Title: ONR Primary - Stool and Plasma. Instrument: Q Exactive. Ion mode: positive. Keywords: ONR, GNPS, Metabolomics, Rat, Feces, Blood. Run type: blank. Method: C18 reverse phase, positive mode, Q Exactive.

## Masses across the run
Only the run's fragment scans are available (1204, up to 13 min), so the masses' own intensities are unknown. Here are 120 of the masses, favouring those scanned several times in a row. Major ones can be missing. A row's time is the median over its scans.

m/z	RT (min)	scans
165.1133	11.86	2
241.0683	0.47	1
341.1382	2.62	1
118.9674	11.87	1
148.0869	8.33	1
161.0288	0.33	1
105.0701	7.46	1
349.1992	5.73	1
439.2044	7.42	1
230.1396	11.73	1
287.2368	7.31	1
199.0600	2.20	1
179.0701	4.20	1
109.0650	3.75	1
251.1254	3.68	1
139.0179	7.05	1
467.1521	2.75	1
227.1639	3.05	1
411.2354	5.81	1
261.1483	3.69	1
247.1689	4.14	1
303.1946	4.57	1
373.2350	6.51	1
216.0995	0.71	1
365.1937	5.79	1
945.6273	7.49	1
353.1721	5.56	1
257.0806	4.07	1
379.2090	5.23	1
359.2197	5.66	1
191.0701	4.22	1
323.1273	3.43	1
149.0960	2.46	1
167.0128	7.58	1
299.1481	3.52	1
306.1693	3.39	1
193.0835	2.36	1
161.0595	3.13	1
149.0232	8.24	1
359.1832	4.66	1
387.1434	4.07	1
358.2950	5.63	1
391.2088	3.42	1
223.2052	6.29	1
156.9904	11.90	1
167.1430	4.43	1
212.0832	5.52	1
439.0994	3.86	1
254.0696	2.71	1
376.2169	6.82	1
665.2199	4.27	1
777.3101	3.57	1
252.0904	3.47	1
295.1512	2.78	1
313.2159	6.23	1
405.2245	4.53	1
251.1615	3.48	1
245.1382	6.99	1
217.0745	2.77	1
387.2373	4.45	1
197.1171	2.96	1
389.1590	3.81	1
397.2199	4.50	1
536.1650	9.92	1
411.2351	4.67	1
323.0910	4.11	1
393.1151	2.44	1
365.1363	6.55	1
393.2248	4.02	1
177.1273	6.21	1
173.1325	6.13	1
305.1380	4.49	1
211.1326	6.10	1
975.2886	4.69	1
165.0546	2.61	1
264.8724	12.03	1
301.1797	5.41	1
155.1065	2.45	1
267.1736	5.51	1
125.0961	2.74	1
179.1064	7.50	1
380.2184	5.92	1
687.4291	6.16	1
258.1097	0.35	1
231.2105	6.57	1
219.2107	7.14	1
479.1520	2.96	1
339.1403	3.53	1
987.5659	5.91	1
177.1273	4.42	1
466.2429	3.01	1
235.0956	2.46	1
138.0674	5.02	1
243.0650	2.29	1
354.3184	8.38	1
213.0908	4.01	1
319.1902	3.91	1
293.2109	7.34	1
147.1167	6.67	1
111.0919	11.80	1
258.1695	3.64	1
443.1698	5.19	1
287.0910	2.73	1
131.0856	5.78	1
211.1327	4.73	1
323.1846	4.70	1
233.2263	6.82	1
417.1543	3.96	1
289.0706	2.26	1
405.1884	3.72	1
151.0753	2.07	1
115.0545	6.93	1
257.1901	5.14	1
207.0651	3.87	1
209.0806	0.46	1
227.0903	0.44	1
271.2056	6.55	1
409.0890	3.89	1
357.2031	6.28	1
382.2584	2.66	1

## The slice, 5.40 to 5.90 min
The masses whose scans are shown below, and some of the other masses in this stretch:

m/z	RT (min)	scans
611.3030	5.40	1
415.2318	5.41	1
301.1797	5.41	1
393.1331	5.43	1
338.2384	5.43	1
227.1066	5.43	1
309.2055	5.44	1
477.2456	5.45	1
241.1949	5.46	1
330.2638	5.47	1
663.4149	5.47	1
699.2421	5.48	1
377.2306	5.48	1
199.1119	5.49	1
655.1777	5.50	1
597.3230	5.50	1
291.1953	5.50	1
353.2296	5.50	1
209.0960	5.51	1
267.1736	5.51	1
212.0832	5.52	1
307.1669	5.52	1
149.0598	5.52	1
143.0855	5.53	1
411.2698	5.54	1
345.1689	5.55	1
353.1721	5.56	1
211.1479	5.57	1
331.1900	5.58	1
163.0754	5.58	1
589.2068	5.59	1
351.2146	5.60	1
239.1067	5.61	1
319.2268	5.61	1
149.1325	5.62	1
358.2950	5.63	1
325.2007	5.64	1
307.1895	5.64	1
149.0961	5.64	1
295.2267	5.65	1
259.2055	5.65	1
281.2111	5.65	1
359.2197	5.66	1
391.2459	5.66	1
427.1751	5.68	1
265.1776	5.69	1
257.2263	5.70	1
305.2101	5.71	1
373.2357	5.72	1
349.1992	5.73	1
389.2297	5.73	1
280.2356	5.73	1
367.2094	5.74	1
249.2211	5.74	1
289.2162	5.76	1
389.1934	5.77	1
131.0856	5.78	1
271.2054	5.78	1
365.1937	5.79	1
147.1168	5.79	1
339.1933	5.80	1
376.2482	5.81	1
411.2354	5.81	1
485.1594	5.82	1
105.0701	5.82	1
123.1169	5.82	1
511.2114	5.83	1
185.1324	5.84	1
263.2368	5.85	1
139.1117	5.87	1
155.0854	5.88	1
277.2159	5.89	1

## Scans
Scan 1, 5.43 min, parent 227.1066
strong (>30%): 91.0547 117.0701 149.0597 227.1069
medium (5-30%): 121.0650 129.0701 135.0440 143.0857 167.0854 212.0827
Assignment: [M+H]+ of C15H14O2; best candidate, uncertain: Pinosylvin methyl ether, COc1cc(O)cc(C=Cc2ccccc2)c1.
Structure candidates for C15H14O2 [M+H]+, most likely first: Pinosylvin methyl ether, COc1cc(O)cc(C=Cc2ccccc2)c1: 0.64; C=C1C(OC)=CC(=O)C1C=Cc1ccccc1: 0.04; 5-methoxy-2-[(E)-2-phenylethenyl]phenol, COc1ccc(C=Cc2ccccc2)c(O)c1: 0.03; none of these: 0.29
Peak formulas, by exact mass: 91.0547 = C7H7+; 117.0701 = C9H9+; 121.0650 = C8H9O+; 129.0701 = C10H9+ (loss of C5H6O2); 135.0440 = C8H7O2+ (loss of C7H8); 143.0857 = C11H11+ (loss of C4H4O2); 149.0597 = C9H9O2+ (loss of C6H6); 167.0854 = C13H11+ (loss of C2H4O2); 227.1069 = C15H15O2+ (precursor)

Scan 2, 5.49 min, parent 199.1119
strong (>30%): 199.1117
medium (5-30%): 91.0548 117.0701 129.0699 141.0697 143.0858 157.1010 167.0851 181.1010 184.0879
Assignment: Composition C14H15O+; not identified further.
Peak formulas, by exact mass: 91.0548 = C7H7+; 117.0701 = C9H9+ (loss of C5H6O); 129.0699 = C10H9+ (loss of C4H6O); 141.0697 = C11H9+ (loss of C3H6O); 143.0858 = C11H11+ (loss of C3H4O); 157.1010 = C12H13+ (loss of C2H2O); 167.0851 = C13H11+ (loss of CH4O); 181.1010 = C14H13+ (loss of H2O); 184.0879 = C13H12O+•; 199.1117 = C14H15O+ (precursor)

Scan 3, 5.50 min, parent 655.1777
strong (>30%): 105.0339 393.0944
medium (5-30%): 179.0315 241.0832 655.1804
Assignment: Likely formula C34H32O12 ([M+Na]+, ion C34H32NaO12+).
Peak formulas, by exact mass: 105.0339 = C7H5O+; 179.0315 = C7H8NaO4+; 241.0832 = C13H14NaO3+; 393.0944 = C20H18NaO7+; 655.1804 = C34H32NaO12+ (precursor)

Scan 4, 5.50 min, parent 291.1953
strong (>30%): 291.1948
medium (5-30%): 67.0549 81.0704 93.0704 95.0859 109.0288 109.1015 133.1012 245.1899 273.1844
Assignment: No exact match. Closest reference: FA 18:4 ([M+H]+ 277.2162), shifted by +13.9793 (+O -H2). That gives C18H26O3 ([M+H]+). The scaffold is a hypothesis.
Peak formulas, by exact mass: 67.0549 = C5H7+; 81.0704 = C6H9+; 93.0704 = C7H9+; 95.0859 = C7H11+; 109.0288 = C6H5O2+; 109.1015 = C8H13+; 133.1012 = C10H13+; 291.1948 = C18H27O3+ (precursor)

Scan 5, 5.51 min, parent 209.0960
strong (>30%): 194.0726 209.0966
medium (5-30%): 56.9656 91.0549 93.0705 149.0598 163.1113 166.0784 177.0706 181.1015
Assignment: Appears at about the same time as scan 1, and together they fit one molecule, C15H14O2, as [M+H]+ there and [M+H-H2O]+ here. That would make the ion C15H13O+.
Peak formulas, by exact mass: 91.0549 = C7H7+; 93.0705 = C7H9+; 166.0784 = C13H10+•; 177.0706 = C14H9+ (loss of CH4O); 181.1015 = C14H13+ (loss of CO); 194.0726 = C14H10O+•; 209.0966 = C15H13O+ (precursor)

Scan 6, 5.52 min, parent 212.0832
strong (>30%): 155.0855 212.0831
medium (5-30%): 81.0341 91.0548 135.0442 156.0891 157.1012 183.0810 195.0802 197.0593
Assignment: Fragments with one fitting formula: 155.0855 C12H11+, 91.0548 C7H7+, 81.0341 C5H5O+. No formula scored well. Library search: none.

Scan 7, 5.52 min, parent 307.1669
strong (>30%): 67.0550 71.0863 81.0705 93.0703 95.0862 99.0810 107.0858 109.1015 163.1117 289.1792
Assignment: Tentative composition C19H24NaO2+. Another ion of the same compound would help confirm this.
Peak formulas, by exact mass: 67.0550 = C5H7+; 71.0863 = C5H11+; 81.0705 = C6H9+; 93.0703 = C7H9+; 95.0862 = C7H11+; 99.0810 = C6H11O+; 107.0858 = C8H11+; 109.1015 = C8H13+; 163.1117 = C11H15O+

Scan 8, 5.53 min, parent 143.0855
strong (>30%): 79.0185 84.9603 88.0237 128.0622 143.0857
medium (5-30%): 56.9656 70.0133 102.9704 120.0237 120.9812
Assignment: Tentative composition C11H11+. This spectrum alone may not be enough to confirm it. Some main peaks are unassigned, so the spectrum may be mixed.

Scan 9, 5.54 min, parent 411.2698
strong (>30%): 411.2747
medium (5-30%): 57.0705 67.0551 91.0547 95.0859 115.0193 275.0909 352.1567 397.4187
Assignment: Tentative composition C19H41NO6P+. The selected precursor is its M+1 isotope peak.

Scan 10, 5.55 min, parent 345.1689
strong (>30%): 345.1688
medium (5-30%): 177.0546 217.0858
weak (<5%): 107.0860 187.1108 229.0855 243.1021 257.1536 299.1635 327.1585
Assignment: Likely formula C20H24O5 ([M+H]+, ion C20H25O5+). Class: Prenol lipids.
Peak formulas, by exact mass: 107.0860 = C8H11+; 177.0546 = C10H9O3+; 217.0858 = C13H13O3+; 243.1021 = C15H15O3+; 257.1536 = C17H21O2+ (loss of C3H4O3); 345.1688 = C20H25O5+ (precursor)

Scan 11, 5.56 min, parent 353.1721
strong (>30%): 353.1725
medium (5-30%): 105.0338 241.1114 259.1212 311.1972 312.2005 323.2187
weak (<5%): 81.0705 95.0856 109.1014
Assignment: Composition C20H26NaO4+; not identified further. Another ion of the same compound would help confirm this.

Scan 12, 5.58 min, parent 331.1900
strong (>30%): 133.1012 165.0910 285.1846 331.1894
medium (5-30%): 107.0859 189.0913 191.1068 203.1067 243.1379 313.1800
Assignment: Likely formula C20H26O4 ([M+H]+, ion C20H27O4+).
Peak formulas, by exact mass: 107.0859 = C8H11+; 133.1012 = C10H13+; 165.0910 = C10H13O2+; 189.0913 = C12H13O2+; 191.1068 = C12H15O2+; 203.1067 = C13H15O2+; 243.1379 = C16H19O2+ (loss of C4H8O2); 313.1800 = C20H25O3+ (loss of H2O); 331.1894 = C20H27O4+ (precursor)

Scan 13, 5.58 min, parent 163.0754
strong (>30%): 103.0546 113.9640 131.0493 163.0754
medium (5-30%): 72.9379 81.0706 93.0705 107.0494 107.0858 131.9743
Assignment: Composition C10H11O2+; not identified further.
Peak formulas, by exact mass: 81.0706 = C6H9+ (loss of C4H2O2); 93.0705 = C7H9+ (loss of C3H2O2); 103.0546 = C8H7+ (loss of C2H4O2); 107.0494 = C7H7O+ (loss of C3H4O); 107.0858 = C8H11+ (loss of C2O2); 131.0493 = C9H7O+ (loss of CH4O); 163.0754 = C10H11O2+ (precursor)

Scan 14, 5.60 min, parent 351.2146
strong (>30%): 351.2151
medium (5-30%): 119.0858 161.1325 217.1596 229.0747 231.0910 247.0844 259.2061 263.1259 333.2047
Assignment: Tentative composition C18H32NaO5+. This spectrum alone may not be enough to confirm it.
Peak formulas, by exact mass: 119.0858 = C9H11+; 161.1325 = C12H17+; 217.1596 = C15H21O+; 259.2061 = C18H27O+; 263.1259 = C13H20NaO4+ (loss of C5H12O); 333.2047 = C18H30NaO4+ (loss of H2O); 351.2151 = C18H32NaO5+ (precursor)

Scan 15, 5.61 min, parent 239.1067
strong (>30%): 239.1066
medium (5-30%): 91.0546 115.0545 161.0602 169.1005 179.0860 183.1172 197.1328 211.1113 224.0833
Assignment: Composition C16H15O2+; not identified further.
Peak formulas, by exact mass: 91.0546 = C7H7+; 115.0545 = C9H7+; 161.0602 = C10H9O2+ (loss of C6H6); 179.0860 = C14H11+ (loss of C2H4O2); 183.1172 = C14H15+ (loss of C2O2); 224.0833 = C15H12O2+•; 239.1066 = C16H15O2+ (precursor)

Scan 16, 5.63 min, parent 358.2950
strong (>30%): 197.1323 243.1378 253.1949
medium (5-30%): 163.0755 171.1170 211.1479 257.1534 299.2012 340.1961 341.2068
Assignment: Composition C20H40NO4+; not identified further. A better scan would help confirm this. Some main peaks are unassigned, so the spectrum may be mixed.

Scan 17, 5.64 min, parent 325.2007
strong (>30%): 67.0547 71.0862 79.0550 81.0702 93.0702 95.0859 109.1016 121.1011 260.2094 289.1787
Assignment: Composition C18H29O5+; not identified further.
Peak formulas, by exact mass: 67.0547 = C5H7+; 71.0862 = C5H11+; 79.0550 = C6H7+; 81.0702 = C6H9+; 93.0702 = C7H9+; 95.0859 = C7H11+; 109.1016 = C8H13+; 121.1011 = C9H13+

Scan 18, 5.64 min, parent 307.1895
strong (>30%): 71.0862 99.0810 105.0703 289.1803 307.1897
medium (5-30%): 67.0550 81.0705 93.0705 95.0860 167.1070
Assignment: Composition C18H27O4+; not identified further.
Peak formulas, by exact mass: 67.0550 = C5H7+; 71.0862 = C5H11+; 81.0705 = C6H9+; 93.0705 = C7H9+; 95.0860 = C7H11+; 99.0810 = C6H11O+; 105.0703 = C8H9+; 167.1070 = C10H15O2+; 289.1803 = C18H25O3+ (loss of H2O); 307.1897 = C18H27O4+ (precursor)

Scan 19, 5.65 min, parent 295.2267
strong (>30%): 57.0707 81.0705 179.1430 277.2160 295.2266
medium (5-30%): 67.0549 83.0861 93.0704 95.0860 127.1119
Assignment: Composition C18H31O3+; not identified further.
Peak formulas, by exact mass: 57.0707 = C4H9+; 67.0549 = C5H7+; 81.0705 = C6H9+; 83.0861 = C6H11+; 93.0704 = C7H9+; 95.0860 = C7H11+; 127.1119 = C8H15O+; 179.1430 = C12H19O+; 277.2160 = C18H29O2+ (loss of H2O); 295.2266 = C18H31O3+ (precursor)

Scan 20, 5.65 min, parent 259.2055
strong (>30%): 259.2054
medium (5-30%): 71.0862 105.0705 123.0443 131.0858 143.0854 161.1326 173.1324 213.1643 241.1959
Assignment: Composition C18H27O+; not identified further. Class: Fatty Acyls.
Peak formulas, by exact mass: 71.0862 = C5H11+; 105.0705 = C8H9+; 131.0858 = C10H11+; 143.0854 = C11H11+; 161.1326 = C12H17+ (loss of C6H10O); 173.1324 = C13H17+ (loss of C5H10O); 213.1643 = C16H21+ (loss of C2H6O); 241.1959 = C18H25+ (loss of H2O); 259.2054 = C18H27O+ (precursor)

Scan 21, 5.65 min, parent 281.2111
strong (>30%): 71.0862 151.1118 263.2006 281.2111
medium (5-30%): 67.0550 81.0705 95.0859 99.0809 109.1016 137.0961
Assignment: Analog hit: FA 18:3;O | [M+H]+ | delta -14.0157 | -CH2. Ion C17H29O3+, neutral C17H28O3. Most simply one CH2 fewer (demethylated form or lower homolog), position undetermined. The formula is firmer than the structure.
Peak formulas, by exact mass: 67.0550 = C5H7+; 71.0862 = C5H11+; 81.0705 = C6H9+; 95.0859 = C7H11+; 99.0809 = C6H11O+; 109.1016 = C8H13+; 137.0961 = C9H13O+; 151.1118 = C10H15O+; 263.2006 = C17H27O2+ (loss of H2O); 281.2111 = C17H29O3+ (precursor)

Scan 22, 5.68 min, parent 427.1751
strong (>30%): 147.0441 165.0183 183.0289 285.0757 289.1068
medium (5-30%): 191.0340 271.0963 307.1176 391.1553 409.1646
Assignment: Likely formula C24H26O7 ([M+H]+, ion C24H27O7+). Class: Flavonoids.
Peak formulas, by exact mass: 147.0441 = C9H7O2+; 165.0183 = C8H5O4+; 183.0289 = C8H7O5+; 191.0340 = C10H7O4+; 271.0963 = C16H15O4+; 285.0757 = C16H13O5+; 307.1176 = C16H19O6+; 391.1553 = C24H23O5+ (loss of 2 H2O); 409.1646 = C24H25O6+ (loss of H2O)

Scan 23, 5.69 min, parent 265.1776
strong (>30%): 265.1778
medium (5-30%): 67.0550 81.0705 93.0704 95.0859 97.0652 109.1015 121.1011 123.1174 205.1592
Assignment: Fragments with one fitting formula: 123.1174 C9H15+, 109.1015 C8H13+, 97.0652 C6H9O+, 95.0859 C7H11+, 81.0705 C6H9+. No formula scored well. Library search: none.

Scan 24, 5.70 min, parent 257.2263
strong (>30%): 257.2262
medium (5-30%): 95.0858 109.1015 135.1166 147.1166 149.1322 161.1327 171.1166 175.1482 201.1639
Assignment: Composition C19H29+; not identified further.
Peak formulas, by exact mass: 95.0858 = C7H11+; 109.1015 = C8H13+; 135.1166 = C10H15+; 147.1166 = C11H15+; 149.1322 = C11H17+; 161.1327 = C12H17+ (loss of C7H12); 171.1166 = C13H15+ (loss of C6H14); 175.1482 = C13H19+ (loss of C6H10); 201.1639 = C15H21+ (loss of C4H8); 257.2262 = C19H29+ (precursor)

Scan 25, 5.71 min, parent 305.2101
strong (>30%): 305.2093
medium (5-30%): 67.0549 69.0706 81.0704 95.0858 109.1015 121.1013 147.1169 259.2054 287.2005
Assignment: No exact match. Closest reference: FA 18:4;O ([M+H-H2O]+ 275.2006), shifted by +30.0106 (+CH2O). That gives C19H29O3+. Treat the relationship as a lead only.
Peak formulas, by exact mass: 67.0549 = C5H7+; 69.0706 = C5H9+; 81.0704 = C6H9+; 95.0858 = C7H11+; 109.1015 = C8H13+; 121.1013 = C9H13+; 147.1169 = C11H15+; 259.2054 = C18H27O+ (loss of CH2O2); 287.2005 = C19H27O2+ (loss of H2O); 305.2093 = C19H29O3+ (precursor)

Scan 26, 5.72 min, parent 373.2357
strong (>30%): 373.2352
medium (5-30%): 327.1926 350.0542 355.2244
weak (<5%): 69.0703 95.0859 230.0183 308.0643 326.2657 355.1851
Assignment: Tentative composition C21H34NaO4+. A better scan would help confirm this.

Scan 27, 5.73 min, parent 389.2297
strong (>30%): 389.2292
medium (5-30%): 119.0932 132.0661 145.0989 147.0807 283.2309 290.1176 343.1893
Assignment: Tentative composition C21H34NaO5+.

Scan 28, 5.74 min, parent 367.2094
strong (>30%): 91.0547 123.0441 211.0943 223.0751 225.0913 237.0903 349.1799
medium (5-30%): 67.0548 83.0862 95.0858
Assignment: Likely formula C18H32O6 ([M+Na]+, ion C18H32NaO6+). A better scan would help confirm this.
Peak formulas, by exact mass: 67.0548 = C5H7+; 83.0862 = C6H11+; 91.0547 = C7H7+; 95.0858 = C7H11+; 123.0441 = C7H7O2+; 211.0943 = C9H16NaO4+

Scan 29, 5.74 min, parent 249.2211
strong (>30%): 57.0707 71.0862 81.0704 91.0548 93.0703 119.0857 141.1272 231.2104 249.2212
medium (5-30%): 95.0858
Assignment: Composition C17H29O+; not identified further.
Peak formulas, by exact mass: 57.0707 = C4H9+; 71.0862 = C5H11+; 81.0704 = C6H9+; 91.0548 = C7H7+; 93.0703 = C7H9+; 95.0858 = C7H11+; 119.0857 = C9H11+; 141.1272 = C9H17O+; 231.2104 = C17H27+ (loss of H2O); 249.2212 = C17H29O+ (precursor)

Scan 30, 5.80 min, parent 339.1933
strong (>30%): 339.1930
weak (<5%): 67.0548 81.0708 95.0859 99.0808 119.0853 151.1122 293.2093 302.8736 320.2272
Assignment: Tentative composition C20H28NaO3+.
Peak formulas, by exact mass: 67.0548 = C5H7+; 81.0708 = C6H9+; 95.0859 = C7H11+; 99.0808 = C6H11O+; 119.0853 = C9H11+; 151.1122 = C10H15O+; 339.1930 = C20H28NaO3+ (precursor)

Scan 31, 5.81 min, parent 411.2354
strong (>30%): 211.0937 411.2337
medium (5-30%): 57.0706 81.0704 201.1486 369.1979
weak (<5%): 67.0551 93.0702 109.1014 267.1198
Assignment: Fragments with one fitting formula: 109.1014 C8H13+, 93.0702 C7H9+, 81.0704 C6H9+, 57.0706 C4H9+. No formula scored well. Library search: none.

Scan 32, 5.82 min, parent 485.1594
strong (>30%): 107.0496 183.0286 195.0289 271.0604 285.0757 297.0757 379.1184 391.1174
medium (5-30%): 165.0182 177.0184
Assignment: Likely formula C29H24O7 ([M+H]+, ion C29H25O7+). Class: Diarylheptanoids.
Peak formulas, by exact mass: 107.0496 = C7H7O+; 165.0182 = C8H5O4+; 177.0184 = C9H5O4+; 183.0286 = C8H7O5+; 195.0289 = C9H7O5+; 271.0604 = C15H11O5+; 285.0757 = C16H13O5+; 297.0757 = C17H13O5+; 379.1184 = C22H19O6+; 391.1174 = C23H19O6+ (loss of C6H6O)

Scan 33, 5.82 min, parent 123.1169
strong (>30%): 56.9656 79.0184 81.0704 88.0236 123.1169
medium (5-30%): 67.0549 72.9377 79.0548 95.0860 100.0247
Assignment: Tentative composition C9H15+. Some main peaks are unassigned, so the spectrum may be mixed.

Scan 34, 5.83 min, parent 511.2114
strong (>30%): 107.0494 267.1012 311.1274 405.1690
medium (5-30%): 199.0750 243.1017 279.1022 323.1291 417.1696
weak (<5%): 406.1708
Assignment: Likely formula C32H30O6 ([M+H]+, ion C32H31O6+).
Structure candidates for C32H30O6 [M+H]+, most likely first: COc1cc(OC)c2c(c1)C1C(c3ccc(O)cc3)c3c(OC)cc(OC)cc3C1C2c1ccc(O)cc1: 0.23; COc1cc(OC)c2c(c1)C1c3c(OC)cc(OC)cc3C(C2c2ccc(O)cc2)C1c1ccc(O)cc1: 0.11; none of these: 0.66
Peak formulas, by exact mass: 107.0494 = C7H7O+; 199.0750 = C13H11O2+; 243.1017 = C15H15O3+; 279.1022 = C18H15O3+; 323.1291 = C20H19O4+; 417.1696 = C26H25O5+ (loss of C6H6O)

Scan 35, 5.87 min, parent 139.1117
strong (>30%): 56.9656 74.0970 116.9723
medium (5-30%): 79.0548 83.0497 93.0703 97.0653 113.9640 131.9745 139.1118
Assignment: Likely formula C9H14O ([M+H]+, ion C9H15O+). Some main peaks are unassigned, so the spectrum may be mixed.

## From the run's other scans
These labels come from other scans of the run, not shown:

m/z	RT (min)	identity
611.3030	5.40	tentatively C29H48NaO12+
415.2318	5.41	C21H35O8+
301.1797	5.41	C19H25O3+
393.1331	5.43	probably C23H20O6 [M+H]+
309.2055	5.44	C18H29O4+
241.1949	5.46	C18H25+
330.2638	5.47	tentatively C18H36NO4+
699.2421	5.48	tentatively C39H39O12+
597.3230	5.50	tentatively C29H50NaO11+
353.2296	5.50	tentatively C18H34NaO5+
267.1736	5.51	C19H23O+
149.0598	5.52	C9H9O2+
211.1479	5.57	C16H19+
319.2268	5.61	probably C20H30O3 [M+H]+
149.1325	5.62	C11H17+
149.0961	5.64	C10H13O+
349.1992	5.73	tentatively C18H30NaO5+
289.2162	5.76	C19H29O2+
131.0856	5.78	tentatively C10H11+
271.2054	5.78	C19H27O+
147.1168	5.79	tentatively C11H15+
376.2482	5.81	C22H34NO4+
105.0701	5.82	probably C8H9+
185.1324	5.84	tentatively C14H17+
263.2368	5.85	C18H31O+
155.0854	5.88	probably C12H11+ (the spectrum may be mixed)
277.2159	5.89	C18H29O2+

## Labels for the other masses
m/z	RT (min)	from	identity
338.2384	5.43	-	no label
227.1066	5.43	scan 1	tentatively Pinosylvin methyl ether, C15H14O2 [M+H]+
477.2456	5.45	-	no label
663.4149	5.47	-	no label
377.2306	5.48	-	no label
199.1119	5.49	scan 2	C14H15O+
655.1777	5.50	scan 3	probably C34H32O12 [M+Na]+
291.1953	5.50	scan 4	probably C18H26O3 [M+H]+
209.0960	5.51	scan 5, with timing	probably [M+H-H2O]+ of the molecule that gives 227.1066 (tentatively Pinosylvin methyl ether)
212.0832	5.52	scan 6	no label
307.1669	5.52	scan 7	tentatively C19H24NaO2+
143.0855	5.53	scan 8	tentatively C11H11+ (the spectrum may be mixed)
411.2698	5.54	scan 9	perhaps an isotope peak of C19H41NO6P+
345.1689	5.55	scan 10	probably C20H24O5 [M+H]+
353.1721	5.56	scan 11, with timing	probably [M+Na]+ of the molecule that gives 331.1900 (C20H26O4)
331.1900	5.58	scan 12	probably C20H26O4 [M+H]+
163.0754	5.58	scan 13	C10H11O2+
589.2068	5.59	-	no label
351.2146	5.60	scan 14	tentatively C18H32NaO5+
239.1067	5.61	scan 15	C16H15O2+
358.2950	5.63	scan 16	probably C20H40NO4+ (the spectrum may be mixed)
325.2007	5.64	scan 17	C18H29O5+
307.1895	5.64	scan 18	C18H27O4+
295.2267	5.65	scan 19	C18H31O3+
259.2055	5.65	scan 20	C18H27O+
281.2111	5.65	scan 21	probably C17H28O3 [M+H]+
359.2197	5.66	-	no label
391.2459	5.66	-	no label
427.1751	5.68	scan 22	probably C24H26O7 [M+H]+
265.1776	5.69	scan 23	no label
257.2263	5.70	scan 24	C19H29+
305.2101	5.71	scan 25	C19H29O3+
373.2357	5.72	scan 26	tentatively C21H34NaO4+
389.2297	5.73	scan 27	tentatively C21H34NaO5+
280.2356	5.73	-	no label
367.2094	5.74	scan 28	probably C18H32O6 [M+Na]+
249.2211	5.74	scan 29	C17H29O+
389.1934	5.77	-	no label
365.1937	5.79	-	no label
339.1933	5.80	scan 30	tentatively C20H28NaO3+
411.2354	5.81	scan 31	no label
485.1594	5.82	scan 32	probably C29H24O7 [M+H]+
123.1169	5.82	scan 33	tentatively C9H15+ (the spectrum may be mixed)
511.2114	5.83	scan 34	probably C32H30O6 [M+H]+
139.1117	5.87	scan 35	probably C9H14O [M+H]+ (the spectrum may be mixed)

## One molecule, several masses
- At 5.43 min, 2 masses probably come from one molecule, tentatively Pinosylvin methyl ether (C15H14O2): 227.1066 [M+H]+ and 209.0960 [M+H-H2O]+.
- At 5.58 min, 2 masses probably come from one molecule, C20H26O4: 331.1900 [M+H]+ and 353.1721 [M+Na]+.